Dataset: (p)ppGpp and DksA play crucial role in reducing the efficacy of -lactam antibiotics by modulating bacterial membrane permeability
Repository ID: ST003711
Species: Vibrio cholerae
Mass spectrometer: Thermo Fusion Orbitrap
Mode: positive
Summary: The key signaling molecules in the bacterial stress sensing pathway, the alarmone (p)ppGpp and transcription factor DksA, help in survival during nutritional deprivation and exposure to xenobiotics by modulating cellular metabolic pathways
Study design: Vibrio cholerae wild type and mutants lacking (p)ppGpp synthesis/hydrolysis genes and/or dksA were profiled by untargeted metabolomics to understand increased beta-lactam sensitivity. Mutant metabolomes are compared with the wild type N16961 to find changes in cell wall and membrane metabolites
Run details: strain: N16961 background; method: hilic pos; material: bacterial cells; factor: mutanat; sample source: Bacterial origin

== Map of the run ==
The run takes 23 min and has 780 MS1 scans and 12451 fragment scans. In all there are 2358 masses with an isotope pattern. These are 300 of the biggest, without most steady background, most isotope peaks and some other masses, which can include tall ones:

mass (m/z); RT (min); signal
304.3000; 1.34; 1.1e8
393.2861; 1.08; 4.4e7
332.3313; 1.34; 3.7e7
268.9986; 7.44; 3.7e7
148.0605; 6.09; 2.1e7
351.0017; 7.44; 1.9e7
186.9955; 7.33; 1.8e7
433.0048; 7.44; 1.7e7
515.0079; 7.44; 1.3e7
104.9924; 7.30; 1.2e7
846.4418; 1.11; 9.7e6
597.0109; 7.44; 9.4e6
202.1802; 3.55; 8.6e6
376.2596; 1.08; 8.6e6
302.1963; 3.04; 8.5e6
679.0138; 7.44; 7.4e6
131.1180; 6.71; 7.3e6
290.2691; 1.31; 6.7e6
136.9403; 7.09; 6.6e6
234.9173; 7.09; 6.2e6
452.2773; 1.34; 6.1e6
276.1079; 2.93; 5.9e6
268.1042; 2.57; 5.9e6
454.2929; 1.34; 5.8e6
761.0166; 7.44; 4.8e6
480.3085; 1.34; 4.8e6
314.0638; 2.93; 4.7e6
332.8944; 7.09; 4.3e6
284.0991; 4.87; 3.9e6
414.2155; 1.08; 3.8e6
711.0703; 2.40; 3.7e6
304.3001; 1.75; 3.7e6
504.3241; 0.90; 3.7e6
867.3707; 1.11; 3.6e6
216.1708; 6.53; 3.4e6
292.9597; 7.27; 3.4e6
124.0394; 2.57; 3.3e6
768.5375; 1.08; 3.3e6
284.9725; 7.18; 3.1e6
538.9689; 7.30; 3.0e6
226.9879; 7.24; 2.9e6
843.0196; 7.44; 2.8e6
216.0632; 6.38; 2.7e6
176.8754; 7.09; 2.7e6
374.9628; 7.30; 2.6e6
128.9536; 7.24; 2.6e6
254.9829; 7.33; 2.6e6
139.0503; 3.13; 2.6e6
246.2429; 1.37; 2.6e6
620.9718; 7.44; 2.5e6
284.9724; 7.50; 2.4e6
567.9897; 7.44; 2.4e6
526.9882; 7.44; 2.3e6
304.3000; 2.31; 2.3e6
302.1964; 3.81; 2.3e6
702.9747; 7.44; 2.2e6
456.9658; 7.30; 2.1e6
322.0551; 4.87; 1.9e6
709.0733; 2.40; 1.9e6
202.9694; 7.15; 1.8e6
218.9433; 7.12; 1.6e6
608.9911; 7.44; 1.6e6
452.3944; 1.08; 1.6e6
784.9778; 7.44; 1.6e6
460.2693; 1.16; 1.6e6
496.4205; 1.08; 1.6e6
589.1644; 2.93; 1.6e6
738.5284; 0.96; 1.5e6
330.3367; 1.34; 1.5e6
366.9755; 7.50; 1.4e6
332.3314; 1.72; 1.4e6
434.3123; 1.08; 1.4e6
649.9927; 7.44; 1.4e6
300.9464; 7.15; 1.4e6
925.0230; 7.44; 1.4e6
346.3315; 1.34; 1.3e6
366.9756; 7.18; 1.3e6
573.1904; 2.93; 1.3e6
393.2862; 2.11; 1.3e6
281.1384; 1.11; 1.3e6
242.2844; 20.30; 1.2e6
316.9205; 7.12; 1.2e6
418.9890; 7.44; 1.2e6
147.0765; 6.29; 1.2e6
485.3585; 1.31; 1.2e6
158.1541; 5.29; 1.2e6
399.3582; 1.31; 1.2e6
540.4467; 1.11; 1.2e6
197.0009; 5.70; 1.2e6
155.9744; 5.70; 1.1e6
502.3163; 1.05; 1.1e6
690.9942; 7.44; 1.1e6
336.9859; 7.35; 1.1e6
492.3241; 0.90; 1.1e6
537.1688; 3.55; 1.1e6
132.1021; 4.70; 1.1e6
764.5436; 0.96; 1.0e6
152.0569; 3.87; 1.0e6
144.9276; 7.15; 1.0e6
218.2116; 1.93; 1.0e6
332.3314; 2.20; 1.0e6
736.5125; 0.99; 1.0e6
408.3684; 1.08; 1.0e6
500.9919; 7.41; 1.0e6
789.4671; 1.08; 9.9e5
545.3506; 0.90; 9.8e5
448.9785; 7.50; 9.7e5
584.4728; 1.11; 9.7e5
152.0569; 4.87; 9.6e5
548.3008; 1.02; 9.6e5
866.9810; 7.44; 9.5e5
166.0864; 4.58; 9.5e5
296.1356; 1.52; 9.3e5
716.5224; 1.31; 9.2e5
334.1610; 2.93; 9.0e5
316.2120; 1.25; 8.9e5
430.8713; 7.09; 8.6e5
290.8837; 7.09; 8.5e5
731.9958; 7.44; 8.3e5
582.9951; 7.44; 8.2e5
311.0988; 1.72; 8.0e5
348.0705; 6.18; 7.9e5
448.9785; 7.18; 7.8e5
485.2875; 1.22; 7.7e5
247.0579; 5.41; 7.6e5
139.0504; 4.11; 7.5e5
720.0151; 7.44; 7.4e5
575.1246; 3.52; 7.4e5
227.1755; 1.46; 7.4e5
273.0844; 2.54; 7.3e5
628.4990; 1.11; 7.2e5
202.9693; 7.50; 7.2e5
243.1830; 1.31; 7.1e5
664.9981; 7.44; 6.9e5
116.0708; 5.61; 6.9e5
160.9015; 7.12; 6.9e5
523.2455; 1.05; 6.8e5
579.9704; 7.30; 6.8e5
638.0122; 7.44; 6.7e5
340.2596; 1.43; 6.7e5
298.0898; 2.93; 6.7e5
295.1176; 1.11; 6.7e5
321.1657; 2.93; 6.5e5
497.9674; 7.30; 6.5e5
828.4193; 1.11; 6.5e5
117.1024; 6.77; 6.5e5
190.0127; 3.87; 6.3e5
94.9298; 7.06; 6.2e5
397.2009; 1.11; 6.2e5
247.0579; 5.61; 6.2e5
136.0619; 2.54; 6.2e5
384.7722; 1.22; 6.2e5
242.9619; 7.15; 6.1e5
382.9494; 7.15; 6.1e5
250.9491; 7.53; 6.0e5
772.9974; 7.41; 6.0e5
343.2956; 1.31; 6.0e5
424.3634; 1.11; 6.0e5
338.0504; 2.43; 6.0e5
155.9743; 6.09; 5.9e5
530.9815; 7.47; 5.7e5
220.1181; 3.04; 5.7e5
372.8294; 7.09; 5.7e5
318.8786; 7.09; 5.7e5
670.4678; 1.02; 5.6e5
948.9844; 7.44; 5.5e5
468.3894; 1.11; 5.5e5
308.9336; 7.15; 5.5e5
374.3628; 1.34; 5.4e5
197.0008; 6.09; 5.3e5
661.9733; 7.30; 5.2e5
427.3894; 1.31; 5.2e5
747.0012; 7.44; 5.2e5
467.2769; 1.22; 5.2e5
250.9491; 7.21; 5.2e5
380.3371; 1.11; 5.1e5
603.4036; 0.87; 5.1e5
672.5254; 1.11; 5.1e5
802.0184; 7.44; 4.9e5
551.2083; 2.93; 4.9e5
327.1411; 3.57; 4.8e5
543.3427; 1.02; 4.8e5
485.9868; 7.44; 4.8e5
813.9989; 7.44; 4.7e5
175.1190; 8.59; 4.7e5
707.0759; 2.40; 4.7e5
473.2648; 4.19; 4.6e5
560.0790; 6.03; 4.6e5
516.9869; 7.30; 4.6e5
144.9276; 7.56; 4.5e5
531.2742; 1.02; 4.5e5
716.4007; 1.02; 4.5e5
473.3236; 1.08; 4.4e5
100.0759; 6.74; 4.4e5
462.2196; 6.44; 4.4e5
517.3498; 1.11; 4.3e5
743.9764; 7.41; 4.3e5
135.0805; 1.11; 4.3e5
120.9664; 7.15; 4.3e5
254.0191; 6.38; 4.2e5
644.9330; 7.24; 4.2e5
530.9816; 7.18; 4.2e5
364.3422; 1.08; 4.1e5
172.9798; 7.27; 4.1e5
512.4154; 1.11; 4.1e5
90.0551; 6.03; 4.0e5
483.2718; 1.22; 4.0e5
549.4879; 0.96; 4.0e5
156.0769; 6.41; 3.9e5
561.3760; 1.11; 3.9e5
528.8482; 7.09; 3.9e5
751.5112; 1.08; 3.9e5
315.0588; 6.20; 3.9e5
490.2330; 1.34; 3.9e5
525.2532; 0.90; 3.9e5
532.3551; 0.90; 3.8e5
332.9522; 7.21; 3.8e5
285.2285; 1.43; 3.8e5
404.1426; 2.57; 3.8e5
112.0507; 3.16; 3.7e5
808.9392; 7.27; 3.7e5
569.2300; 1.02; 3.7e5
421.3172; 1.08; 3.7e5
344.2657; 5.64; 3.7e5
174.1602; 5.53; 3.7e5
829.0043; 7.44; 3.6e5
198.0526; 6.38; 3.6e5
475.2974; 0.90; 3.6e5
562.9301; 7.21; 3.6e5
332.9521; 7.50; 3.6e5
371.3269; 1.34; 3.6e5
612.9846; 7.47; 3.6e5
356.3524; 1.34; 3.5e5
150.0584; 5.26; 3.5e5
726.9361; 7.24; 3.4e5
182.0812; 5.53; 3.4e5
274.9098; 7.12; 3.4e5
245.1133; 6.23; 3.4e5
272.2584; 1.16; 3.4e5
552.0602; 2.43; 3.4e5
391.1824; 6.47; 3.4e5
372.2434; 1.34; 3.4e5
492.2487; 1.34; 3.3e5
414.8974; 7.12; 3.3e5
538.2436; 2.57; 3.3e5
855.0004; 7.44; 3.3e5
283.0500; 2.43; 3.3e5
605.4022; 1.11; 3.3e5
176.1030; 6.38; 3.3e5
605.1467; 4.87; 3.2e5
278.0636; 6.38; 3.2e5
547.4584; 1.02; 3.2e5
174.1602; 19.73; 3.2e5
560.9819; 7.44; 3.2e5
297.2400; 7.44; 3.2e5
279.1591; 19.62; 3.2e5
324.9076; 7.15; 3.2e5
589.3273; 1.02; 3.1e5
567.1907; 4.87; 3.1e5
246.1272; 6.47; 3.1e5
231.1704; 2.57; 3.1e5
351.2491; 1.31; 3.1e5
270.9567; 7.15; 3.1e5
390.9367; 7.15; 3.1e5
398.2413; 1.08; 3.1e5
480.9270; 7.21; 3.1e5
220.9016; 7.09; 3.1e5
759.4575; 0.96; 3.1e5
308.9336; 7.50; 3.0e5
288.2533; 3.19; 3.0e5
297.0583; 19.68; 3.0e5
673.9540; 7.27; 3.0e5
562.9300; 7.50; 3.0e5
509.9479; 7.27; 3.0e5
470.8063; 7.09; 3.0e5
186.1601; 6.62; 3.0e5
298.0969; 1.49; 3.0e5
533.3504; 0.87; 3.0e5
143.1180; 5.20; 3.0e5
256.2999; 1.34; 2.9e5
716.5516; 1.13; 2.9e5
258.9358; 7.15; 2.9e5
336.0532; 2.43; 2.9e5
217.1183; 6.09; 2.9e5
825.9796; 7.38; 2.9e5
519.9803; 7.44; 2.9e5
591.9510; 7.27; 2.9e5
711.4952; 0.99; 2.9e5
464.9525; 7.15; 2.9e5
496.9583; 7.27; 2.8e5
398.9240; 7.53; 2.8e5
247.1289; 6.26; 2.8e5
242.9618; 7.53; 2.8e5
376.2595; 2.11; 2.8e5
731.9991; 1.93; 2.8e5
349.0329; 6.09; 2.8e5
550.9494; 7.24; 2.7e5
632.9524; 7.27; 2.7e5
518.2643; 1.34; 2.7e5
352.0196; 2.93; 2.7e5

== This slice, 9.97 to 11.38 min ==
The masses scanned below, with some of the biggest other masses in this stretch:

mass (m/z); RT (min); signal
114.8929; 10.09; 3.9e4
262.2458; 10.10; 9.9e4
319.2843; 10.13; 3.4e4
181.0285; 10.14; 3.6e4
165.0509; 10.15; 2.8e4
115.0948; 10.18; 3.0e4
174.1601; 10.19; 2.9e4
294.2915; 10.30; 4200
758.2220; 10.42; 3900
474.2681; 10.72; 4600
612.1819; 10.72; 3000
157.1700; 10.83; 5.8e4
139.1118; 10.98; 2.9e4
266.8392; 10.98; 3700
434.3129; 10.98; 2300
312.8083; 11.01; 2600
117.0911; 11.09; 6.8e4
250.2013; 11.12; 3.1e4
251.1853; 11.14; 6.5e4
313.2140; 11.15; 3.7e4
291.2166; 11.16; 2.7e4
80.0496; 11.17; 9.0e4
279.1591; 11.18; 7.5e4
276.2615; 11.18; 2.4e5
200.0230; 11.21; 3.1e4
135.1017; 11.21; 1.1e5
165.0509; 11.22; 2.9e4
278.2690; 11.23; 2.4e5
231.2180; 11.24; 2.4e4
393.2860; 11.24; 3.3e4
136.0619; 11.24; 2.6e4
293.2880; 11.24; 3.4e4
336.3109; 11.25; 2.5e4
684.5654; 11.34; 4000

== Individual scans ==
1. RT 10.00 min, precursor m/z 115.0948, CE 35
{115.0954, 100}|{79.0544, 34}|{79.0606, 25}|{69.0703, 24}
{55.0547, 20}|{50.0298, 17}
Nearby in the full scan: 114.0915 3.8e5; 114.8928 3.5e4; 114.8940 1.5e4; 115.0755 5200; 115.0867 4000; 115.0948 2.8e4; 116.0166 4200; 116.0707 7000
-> Composition C6H12NO+; not identified further. The selected precursor is its M+1 isotope peak. Estimated probability 0.98. The spectrum may be mixed.

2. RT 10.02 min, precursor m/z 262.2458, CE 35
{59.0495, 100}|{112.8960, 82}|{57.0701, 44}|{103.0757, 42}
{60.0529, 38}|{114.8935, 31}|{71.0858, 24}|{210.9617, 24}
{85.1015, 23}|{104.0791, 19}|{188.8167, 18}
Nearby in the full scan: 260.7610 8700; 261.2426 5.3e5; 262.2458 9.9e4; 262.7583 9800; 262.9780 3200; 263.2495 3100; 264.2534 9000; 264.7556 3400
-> Ion C15H33O3+, likely [M+H]+ of C15H32O3; structure open. Estimated probability 0.89. Likely class: Organooxygen compounds. The selected precursor is its M+1 isotope peak.

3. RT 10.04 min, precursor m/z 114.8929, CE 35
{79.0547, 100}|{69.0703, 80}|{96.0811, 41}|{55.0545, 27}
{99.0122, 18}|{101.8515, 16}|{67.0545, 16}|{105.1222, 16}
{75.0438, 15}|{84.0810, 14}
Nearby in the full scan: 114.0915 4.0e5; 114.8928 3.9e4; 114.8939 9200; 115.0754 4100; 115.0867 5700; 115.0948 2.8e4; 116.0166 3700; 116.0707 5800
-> No formula scored well. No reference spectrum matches. The spectrum may be mixed.

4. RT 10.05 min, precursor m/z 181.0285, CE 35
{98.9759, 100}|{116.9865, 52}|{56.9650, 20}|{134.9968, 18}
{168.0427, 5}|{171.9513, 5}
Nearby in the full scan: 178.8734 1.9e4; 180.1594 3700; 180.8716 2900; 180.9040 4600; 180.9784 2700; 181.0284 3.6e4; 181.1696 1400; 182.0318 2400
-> Reads as inorganic or metal-containing ion. Estimated probability 0.80.

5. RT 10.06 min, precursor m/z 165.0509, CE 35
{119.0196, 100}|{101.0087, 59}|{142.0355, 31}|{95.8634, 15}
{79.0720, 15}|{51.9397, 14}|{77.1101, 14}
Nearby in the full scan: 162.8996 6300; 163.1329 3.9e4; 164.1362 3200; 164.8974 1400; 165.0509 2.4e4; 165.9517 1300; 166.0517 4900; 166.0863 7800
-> Probably not a sample metabolite as such: magnesium adduct ion, MgC6H9N2O2+. Estimated probability 0.65.

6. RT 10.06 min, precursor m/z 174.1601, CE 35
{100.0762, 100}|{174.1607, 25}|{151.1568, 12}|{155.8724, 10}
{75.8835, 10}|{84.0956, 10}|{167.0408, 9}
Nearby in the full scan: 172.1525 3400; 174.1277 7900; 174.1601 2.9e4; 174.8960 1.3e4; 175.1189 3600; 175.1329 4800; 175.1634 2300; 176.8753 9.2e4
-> Tentative composition C8H20N3O+. Estimated probability 0.51.
Peaks: m/z 100.0762 C5H10NO+ (C3H10N2 lost); m/z 174.1607 C8H20N3O+ precursor

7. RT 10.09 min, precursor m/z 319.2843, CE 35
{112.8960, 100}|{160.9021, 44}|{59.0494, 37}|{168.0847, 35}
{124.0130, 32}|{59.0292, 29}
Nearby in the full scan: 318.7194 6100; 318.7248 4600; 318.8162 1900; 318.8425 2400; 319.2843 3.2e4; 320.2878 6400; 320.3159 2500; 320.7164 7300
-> Tentative composition C18H39O4+. Another ion of the same compound would help confirm this. Some main peaks are unassigned, so the spectrum may be mixed.

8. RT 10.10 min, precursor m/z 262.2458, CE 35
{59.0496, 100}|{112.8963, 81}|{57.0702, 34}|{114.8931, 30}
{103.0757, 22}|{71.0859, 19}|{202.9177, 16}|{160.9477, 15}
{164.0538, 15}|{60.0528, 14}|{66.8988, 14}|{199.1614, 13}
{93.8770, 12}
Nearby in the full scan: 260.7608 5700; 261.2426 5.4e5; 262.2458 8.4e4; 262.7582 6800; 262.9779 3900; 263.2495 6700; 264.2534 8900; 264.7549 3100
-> Composition C15H33O3+; not identified further. The selected precursor is its M+1 isotope peak.

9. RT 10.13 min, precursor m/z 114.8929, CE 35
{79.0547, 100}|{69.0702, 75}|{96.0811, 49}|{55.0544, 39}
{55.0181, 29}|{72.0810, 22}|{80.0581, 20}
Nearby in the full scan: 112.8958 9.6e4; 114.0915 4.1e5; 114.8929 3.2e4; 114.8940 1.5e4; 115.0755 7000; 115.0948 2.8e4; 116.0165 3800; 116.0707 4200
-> No formula scored well. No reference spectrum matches. The spectrum may be mixed.

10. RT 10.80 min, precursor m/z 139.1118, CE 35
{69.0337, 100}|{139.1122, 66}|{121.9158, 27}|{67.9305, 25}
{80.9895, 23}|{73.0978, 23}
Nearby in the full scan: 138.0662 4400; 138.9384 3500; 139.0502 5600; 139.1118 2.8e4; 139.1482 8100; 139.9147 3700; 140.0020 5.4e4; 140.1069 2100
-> Composition C9H15O+; not identified further. Estimated probability 0.95.
Peaks: m/z 69.0337 C4H5O+ (C5H10 lost); m/z 139.1122 C9H15O+ precursor
Ranked candidates for C9H14O [M+H]+: Isophorone, CC1=CC(=O)CC(C)(C)C1 (0.37); none of these (0.63)

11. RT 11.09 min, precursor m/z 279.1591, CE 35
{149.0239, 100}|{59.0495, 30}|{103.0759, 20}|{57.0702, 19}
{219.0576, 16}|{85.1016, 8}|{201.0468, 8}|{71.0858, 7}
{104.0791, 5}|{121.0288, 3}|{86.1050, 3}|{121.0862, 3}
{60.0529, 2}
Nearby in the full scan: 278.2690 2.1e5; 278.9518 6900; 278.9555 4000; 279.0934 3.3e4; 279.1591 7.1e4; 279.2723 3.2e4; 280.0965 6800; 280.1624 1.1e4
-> Composition C16H23O4+; not identified further. Estimated probability 1.00. Likely class: Benzene and substituted derivatives.
Peaks: m/z 57.0702 C4H9+; m/z 59.0495 C3H7O+; m/z 71.0858 C5H11+; m/z 85.1016 C6H13+ (C10H10O4 lost); m/z 103.0759 C5H11O2+ (C11H12O2 lost); m/z 149.0239 C8H5O3+ (C8H18O lost)
Ranked candidates for C16H22O4 [M+H]+: Octyl hydrogen phthalate, CCCCCCCCOC(=O)c1ccccc1C(=O)O (0.15); Diisobutyl phthalate, CC(C)COC(=O)c1ccccc1C(=O)OCC(C)C (0.07); Dibutyl phthalate, CCCCOC(=O)c1ccccc1C(=O)OCCCC (0.05); none of these (0.73)

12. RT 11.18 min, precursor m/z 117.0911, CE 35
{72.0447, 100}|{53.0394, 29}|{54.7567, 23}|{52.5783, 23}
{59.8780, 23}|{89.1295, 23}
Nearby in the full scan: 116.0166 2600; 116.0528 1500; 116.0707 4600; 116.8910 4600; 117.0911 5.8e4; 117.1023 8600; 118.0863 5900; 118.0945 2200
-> Composition C6H13O2+; not identified further. A better scan would help confirm this. Some main peaks are unassigned, so the spectrum may be mixed.

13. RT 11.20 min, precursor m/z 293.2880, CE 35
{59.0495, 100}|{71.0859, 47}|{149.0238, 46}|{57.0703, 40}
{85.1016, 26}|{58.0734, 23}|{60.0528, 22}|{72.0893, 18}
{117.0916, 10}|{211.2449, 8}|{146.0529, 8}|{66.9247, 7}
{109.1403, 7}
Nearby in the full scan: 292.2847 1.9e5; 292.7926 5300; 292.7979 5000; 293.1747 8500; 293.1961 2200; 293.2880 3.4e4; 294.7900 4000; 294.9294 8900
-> Ion C16H38NO3+, likely [M+NH4]+ of C16H34O3; structure open. The selected precursor is its M+1 isotope peak. Estimated probability 0.89.

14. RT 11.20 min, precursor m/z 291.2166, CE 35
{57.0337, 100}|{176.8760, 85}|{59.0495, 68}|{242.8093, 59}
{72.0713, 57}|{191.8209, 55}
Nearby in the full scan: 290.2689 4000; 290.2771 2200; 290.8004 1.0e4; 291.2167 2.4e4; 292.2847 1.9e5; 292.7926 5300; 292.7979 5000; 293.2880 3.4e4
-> Tentative composition C15H31O5+. Some main peaks are unassigned, so the spectrum may be mixed.

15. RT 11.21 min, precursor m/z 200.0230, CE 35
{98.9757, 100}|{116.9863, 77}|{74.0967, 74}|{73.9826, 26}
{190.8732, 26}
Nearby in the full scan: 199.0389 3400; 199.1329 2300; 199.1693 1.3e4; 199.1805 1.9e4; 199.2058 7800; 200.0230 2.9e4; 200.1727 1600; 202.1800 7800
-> Reads as inorganic or metal-containing ion. Estimated probability 0.65.

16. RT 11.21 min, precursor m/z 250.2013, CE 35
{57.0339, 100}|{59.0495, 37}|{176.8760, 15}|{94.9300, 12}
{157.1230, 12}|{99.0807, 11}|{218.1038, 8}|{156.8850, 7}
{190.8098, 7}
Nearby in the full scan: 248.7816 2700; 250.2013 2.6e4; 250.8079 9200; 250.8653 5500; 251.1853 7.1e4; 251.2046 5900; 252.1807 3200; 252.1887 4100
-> Tentative composition C12H28NO4+. Estimated probability 0.67.
Peaks: m/z 57.0339 C3H5O+; m/z 59.0495 C3H7O+ (C9H21NO3 lost); m/z 99.0807 C6H11O+; m/z 157.1230 C9H17O2+
Ranked candidates for C12H24O4 [M+NH4]+: C=CCOCC(C)OCC(C)OCC(C)O (0.31); 2-[2-(2-prop-2-enoxypropoxy)propoxy]propan-1-ol, C=CCOC(C)COC(C)COC(C)CO (0.05); none of these (0.64)

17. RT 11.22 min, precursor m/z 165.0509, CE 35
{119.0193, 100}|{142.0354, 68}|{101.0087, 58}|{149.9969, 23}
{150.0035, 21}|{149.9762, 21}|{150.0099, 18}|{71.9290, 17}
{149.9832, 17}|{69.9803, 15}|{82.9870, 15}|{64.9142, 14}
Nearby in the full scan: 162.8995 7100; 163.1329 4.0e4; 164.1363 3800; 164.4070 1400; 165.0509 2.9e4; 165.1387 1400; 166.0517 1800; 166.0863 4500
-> Probably not a sample metabolite as such: magnesium adduct ion, MgC6H9N2O2+. Estimated probability 0.65.

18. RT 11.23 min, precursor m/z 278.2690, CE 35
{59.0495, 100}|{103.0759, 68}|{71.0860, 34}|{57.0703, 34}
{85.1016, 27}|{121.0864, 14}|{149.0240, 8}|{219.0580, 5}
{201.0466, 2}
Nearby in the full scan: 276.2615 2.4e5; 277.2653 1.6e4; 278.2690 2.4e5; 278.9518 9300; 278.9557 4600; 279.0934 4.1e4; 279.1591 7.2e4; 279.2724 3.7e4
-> [M+NH4]+ of C15H32O3; a weak lead is 1-[2-(2-methoxyethoxy)ethoxy]decane, CCCCCCCCCCOCCOCCOC or something close to it. Estimated probability 0.52. Likely class: Organooxygen compounds.
Peaks: m/z 57.0703 C4H9+; m/z 59.0495 C3H7O+; m/z 71.0860 C5H11+; m/z 85.1016 C6H13+; m/z 103.0759 C5H11O2+; m/z 121.0864 C5H13O3+ (C10H23N lost)

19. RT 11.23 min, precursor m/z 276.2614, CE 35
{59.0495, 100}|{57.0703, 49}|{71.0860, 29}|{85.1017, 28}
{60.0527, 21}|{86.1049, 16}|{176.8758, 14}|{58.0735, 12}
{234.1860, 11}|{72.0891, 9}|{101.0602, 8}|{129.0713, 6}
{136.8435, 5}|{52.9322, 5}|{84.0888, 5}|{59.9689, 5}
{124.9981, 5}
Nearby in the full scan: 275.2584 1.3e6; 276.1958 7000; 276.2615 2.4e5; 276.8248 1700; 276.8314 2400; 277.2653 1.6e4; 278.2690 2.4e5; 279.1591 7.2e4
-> Ion C16H35O3+, likely [M+H]+ of C16H34O3; structure open. The selected precursor is its M+1 isotope peak. Estimated probability 0.92.

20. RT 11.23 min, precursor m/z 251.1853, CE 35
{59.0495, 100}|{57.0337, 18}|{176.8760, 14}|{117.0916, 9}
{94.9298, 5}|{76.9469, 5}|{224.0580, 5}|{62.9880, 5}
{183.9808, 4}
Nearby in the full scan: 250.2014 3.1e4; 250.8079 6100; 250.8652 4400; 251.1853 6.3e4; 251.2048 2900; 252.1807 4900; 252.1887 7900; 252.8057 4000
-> [M+H]+ of C12H26O5; best candidate, uncertain: Tetrapropylene glycol, CC(O)COC(C)COC(C)COC(C)CO. Estimated probability 0.53. Likely class: Organooxygen compounds.
Peaks: m/z 57.0337 C3H5O+; m/z 59.0495 C3H7O+ (C9H20O4 lost); m/z 117.0916 C6H13O2+ (C6H14O3 lost)
Ranked candidates for C12H26O5 [M+H]+: Tetrapropylene glycol, CC(O)COC(C)COC(C)COC(C)CO (0.53); CC(O)COC(C)COCC(C)OCC(C)O (0.06); 1-[2-[2-(2-hydroxypropoxy)propoxy]propoxy]propan-2-ol, CC(O)COCC(C)OCC(C)OCC(C)O (0.05); CC(O)COCC(C)OC(C)COCC(C)O (0.05); 3-[3-[3-(3-hydroxypropoxy)propoxy]propoxy]propan-1-ol, OCCCOCCCOCCCOCCCO (0.05); none of these (0.26)

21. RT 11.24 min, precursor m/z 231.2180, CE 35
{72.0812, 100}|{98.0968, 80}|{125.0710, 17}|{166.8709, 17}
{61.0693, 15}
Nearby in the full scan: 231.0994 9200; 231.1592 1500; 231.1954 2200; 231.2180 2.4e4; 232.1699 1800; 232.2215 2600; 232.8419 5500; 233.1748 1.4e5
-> Ion C11H27N4O+, likely [M+H]+ of C11H26N4O; structure open. A better scan would help confirm this. Estimated probability 0.91.
Peaks: m/z 72.0812 C4H10N+ (C7H17N3O lost); m/z 98.0968 C6H12N+ (C5H15N3O lost); m/z 125.0710 C6H9N2O+

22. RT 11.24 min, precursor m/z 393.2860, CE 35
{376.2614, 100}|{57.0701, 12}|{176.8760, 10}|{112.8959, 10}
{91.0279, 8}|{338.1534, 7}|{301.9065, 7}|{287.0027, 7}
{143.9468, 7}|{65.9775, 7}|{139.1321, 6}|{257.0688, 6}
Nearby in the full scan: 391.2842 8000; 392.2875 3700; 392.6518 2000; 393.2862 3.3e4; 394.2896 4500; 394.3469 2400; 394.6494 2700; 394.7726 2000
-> [M+NH4]+ of C21H33N3O3; best candidate, uncertain: CC(C)(C)C(=O)Nc1cc(NC(=O)C(C)(C)C)cc(NC(=O)C(C)(C)C)c1. Estimated probability 0.56. Likely class: Benzene and substituted derivatives. A better scan would help confirm this.
Peaks: m/z 57.0701 C4H9+; m/z 376.2614 C21H34N3O3+ (NH3 lost)
Ranked candidates for C21H33N3O3 [M+NH4]+: CC(C)(C)C(=O)Nc1cc(NC(=O)C(C)(C)C)cc(NC(=O)C(C)(C)C)c1 (0.56); none of these (0.44)

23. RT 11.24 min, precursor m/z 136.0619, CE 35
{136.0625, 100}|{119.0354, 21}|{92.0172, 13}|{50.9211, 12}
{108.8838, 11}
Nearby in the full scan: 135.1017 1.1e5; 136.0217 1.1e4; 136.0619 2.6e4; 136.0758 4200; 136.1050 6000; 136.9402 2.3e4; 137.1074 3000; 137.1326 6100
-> Composition C5H6N5+; not identified further.

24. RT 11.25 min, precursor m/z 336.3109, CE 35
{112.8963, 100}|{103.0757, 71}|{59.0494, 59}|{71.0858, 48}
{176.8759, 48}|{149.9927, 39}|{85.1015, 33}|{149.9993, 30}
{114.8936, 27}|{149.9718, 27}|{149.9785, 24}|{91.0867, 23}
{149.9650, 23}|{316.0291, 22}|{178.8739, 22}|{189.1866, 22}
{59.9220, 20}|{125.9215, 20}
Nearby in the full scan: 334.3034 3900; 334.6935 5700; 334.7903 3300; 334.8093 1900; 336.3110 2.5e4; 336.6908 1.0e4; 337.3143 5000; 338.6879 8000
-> Tentative composition C18H42NO4+. Some main peaks are unassigned, so the spectrum may be mixed.

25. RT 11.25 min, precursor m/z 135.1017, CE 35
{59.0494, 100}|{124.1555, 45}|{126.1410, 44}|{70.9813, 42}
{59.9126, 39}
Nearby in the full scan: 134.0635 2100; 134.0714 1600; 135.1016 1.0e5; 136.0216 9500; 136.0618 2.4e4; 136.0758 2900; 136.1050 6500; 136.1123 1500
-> Ion C6H15O3+, likely [M+H]+ of C6H14O3; structure open. Some main peaks are unassigned, so the spectrum may be mixed.

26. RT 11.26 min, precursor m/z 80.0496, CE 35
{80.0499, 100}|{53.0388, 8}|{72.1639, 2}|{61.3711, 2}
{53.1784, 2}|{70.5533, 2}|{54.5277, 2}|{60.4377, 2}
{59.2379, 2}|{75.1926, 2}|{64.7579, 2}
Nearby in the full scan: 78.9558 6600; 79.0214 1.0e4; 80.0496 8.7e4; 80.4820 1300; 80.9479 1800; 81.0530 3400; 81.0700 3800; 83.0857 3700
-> Composition C5H6N+; not identified further. A better scan would help confirm this.

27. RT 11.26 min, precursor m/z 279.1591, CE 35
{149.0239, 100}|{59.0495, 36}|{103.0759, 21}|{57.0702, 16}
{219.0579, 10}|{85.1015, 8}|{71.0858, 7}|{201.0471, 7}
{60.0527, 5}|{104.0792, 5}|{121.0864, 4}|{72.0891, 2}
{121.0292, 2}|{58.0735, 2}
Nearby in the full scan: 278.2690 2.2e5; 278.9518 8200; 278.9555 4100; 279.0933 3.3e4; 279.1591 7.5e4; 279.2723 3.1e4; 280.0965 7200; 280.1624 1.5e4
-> Ion C16H23O4+, likely [M+H]+ of C16H22O4; structure open. Estimated probability 0.80. Likely class: Benzene and substituted derivatives. The spectrum may be mixed.
Peaks: m/z 57.0702 C4H9+; m/z 59.0495 C3H7O+; m/z 71.0858 C5H11+; m/z 85.1015 C6H13+ (C10H10O4 lost); m/z 103.0759 C5H11O2+ (C11H12O2 lost); m/z 121.0864 C5H13O3+ (C11H10O lost); m/z 149.0239 C8H5O3+ (C8H18O lost)
Ranked candidates for C16H22O4 [M+H]+: Octyl hydrogen phthalate, CCCCCCCCOC(=O)c1ccccc1C(=O)O (0.16); Diisobutyl phthalate, CC(C)COC(=O)c1ccccc1C(=O)OCC(C)C (0.08); Dibutyl phthalate, CCCCOC(=O)c1ccccc1C(=O)OCCCC (0.06); none of these (0.70)

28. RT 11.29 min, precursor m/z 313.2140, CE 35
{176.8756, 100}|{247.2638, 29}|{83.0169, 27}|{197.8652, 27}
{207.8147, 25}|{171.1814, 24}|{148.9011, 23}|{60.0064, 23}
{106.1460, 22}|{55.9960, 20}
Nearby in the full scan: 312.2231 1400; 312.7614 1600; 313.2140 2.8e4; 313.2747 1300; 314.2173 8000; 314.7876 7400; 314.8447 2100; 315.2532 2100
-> Composition C16H34KO3+; not identified further. Another ion of the same compound would help confirm this. Some main peaks are unassigned, so the spectrum may be mixed.

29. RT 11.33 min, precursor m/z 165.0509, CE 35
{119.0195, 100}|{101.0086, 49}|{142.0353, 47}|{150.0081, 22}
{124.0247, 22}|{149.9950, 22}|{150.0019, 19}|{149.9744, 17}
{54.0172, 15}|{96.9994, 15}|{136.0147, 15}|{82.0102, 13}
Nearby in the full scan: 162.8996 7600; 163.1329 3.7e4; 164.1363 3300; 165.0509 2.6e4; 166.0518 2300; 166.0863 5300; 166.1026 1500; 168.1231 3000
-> Probably not a sample metabolite as such: magnesium adduct ion, MgC6H9N2O2+. Estimated probability 0.73.

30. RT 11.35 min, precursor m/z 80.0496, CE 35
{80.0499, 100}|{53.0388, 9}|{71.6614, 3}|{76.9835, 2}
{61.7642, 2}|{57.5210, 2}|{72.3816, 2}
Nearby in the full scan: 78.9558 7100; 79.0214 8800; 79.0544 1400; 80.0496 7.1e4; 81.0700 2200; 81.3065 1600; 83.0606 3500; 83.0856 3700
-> Composition C5H6N+; not identified further. A better scan would help confirm this.

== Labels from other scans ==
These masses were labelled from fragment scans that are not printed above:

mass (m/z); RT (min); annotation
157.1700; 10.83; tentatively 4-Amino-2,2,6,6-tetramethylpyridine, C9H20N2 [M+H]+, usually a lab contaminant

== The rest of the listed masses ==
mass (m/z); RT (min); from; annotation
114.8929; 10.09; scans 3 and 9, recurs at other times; not assigned (perhaps background, or a peak's tail)
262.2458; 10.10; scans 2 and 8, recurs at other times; perhaps an isotope peak of C15H33O3+ (perhaps background, or a peak's tail)
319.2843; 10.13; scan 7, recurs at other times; tentatively C18H39O4+ (the spectrum may be mixed) (perhaps background, or a peak's tail)
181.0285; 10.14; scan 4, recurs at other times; probably an inorganic or metal-containing ion (perhaps background, or a peak's tail)
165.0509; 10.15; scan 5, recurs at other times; probably a magnesium adduct ion (perhaps background, or a peak's tail)
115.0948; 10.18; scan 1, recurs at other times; perhaps an isotope peak of C6H12NO+ (perhaps background, or a peak's tail)
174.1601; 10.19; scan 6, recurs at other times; tentatively C8H20N3O+ (perhaps background, or a peak's tail)
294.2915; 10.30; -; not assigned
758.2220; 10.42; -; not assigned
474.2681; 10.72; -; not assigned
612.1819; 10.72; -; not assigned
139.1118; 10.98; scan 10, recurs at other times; C9H15O+ (perhaps background, or a peak's tail)
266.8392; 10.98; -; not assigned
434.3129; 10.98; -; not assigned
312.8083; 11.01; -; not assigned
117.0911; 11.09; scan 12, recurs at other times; probably C6H13O2+ (the spectrum may be mixed) (perhaps background, or a peak's tail)
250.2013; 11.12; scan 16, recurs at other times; tentatively C12H28NO4+ (perhaps background, or a peak's tail)
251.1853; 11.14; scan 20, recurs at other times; tentatively Tetrapropylene glycol, C12H26O5 [M+H]+, usually a lab contaminant (perhaps background, or a peak's tail)
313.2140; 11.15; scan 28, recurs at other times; probably C16H34KO3+ (the spectrum may be mixed) (perhaps background, or a peak's tail)
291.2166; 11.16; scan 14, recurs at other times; tentatively C15H31O5+ (the spectrum may be mixed) (perhaps background, or a peak's tail)
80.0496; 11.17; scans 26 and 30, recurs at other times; probably C5H6N+ (perhaps background, or a peak's tail)
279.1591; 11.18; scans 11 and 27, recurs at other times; probably C16H22O4 [M+H]+ (the spectrum may be mixed) (perhaps background, or a peak's tail)
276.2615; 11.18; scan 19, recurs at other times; perhaps an isotope peak of C16H35O3+ (perhaps background, or a peak's tail)
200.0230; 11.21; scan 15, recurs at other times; probably an inorganic or metal-containing ion (perhaps background, or a peak's tail)
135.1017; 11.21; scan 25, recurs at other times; probably C6H14O3 [M+H]+ (the spectrum may be mixed) (perhaps background, or a peak's tail)
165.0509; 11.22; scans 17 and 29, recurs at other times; probably a magnesium adduct ion (perhaps background, or a peak's tail)
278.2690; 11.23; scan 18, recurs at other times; tentatively 1-[2-(2-methoxyethoxy)ethoxy]decane or an isomer, C15H32O3 [M+NH4]+, usually a lab contaminant (perhaps background, or a peak's tail)
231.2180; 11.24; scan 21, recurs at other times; probably C11H26N4O [M+H]+ (perhaps background, or a peak's tail)
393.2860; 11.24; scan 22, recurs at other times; tentatively CC(C)(C)C(=O)Nc1cc(NC(=O)C(C)(C)C)cc(NC(=O)C(C)(C)C)c1, C21H33N3O3 [M+NH4]+, usually a lab contaminant (perhaps background, or a peak's tail)
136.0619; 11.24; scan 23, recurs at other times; probably C5H6N5+ (perhaps background, or a peak's tail)
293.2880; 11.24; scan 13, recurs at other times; perhaps an isotope peak of C16H38NO3+ (perhaps background, or a peak's tail)
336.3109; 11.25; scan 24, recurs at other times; tentatively C18H42NO4+ (the spectrum may be mixed) (perhaps background, or a peak's tail)
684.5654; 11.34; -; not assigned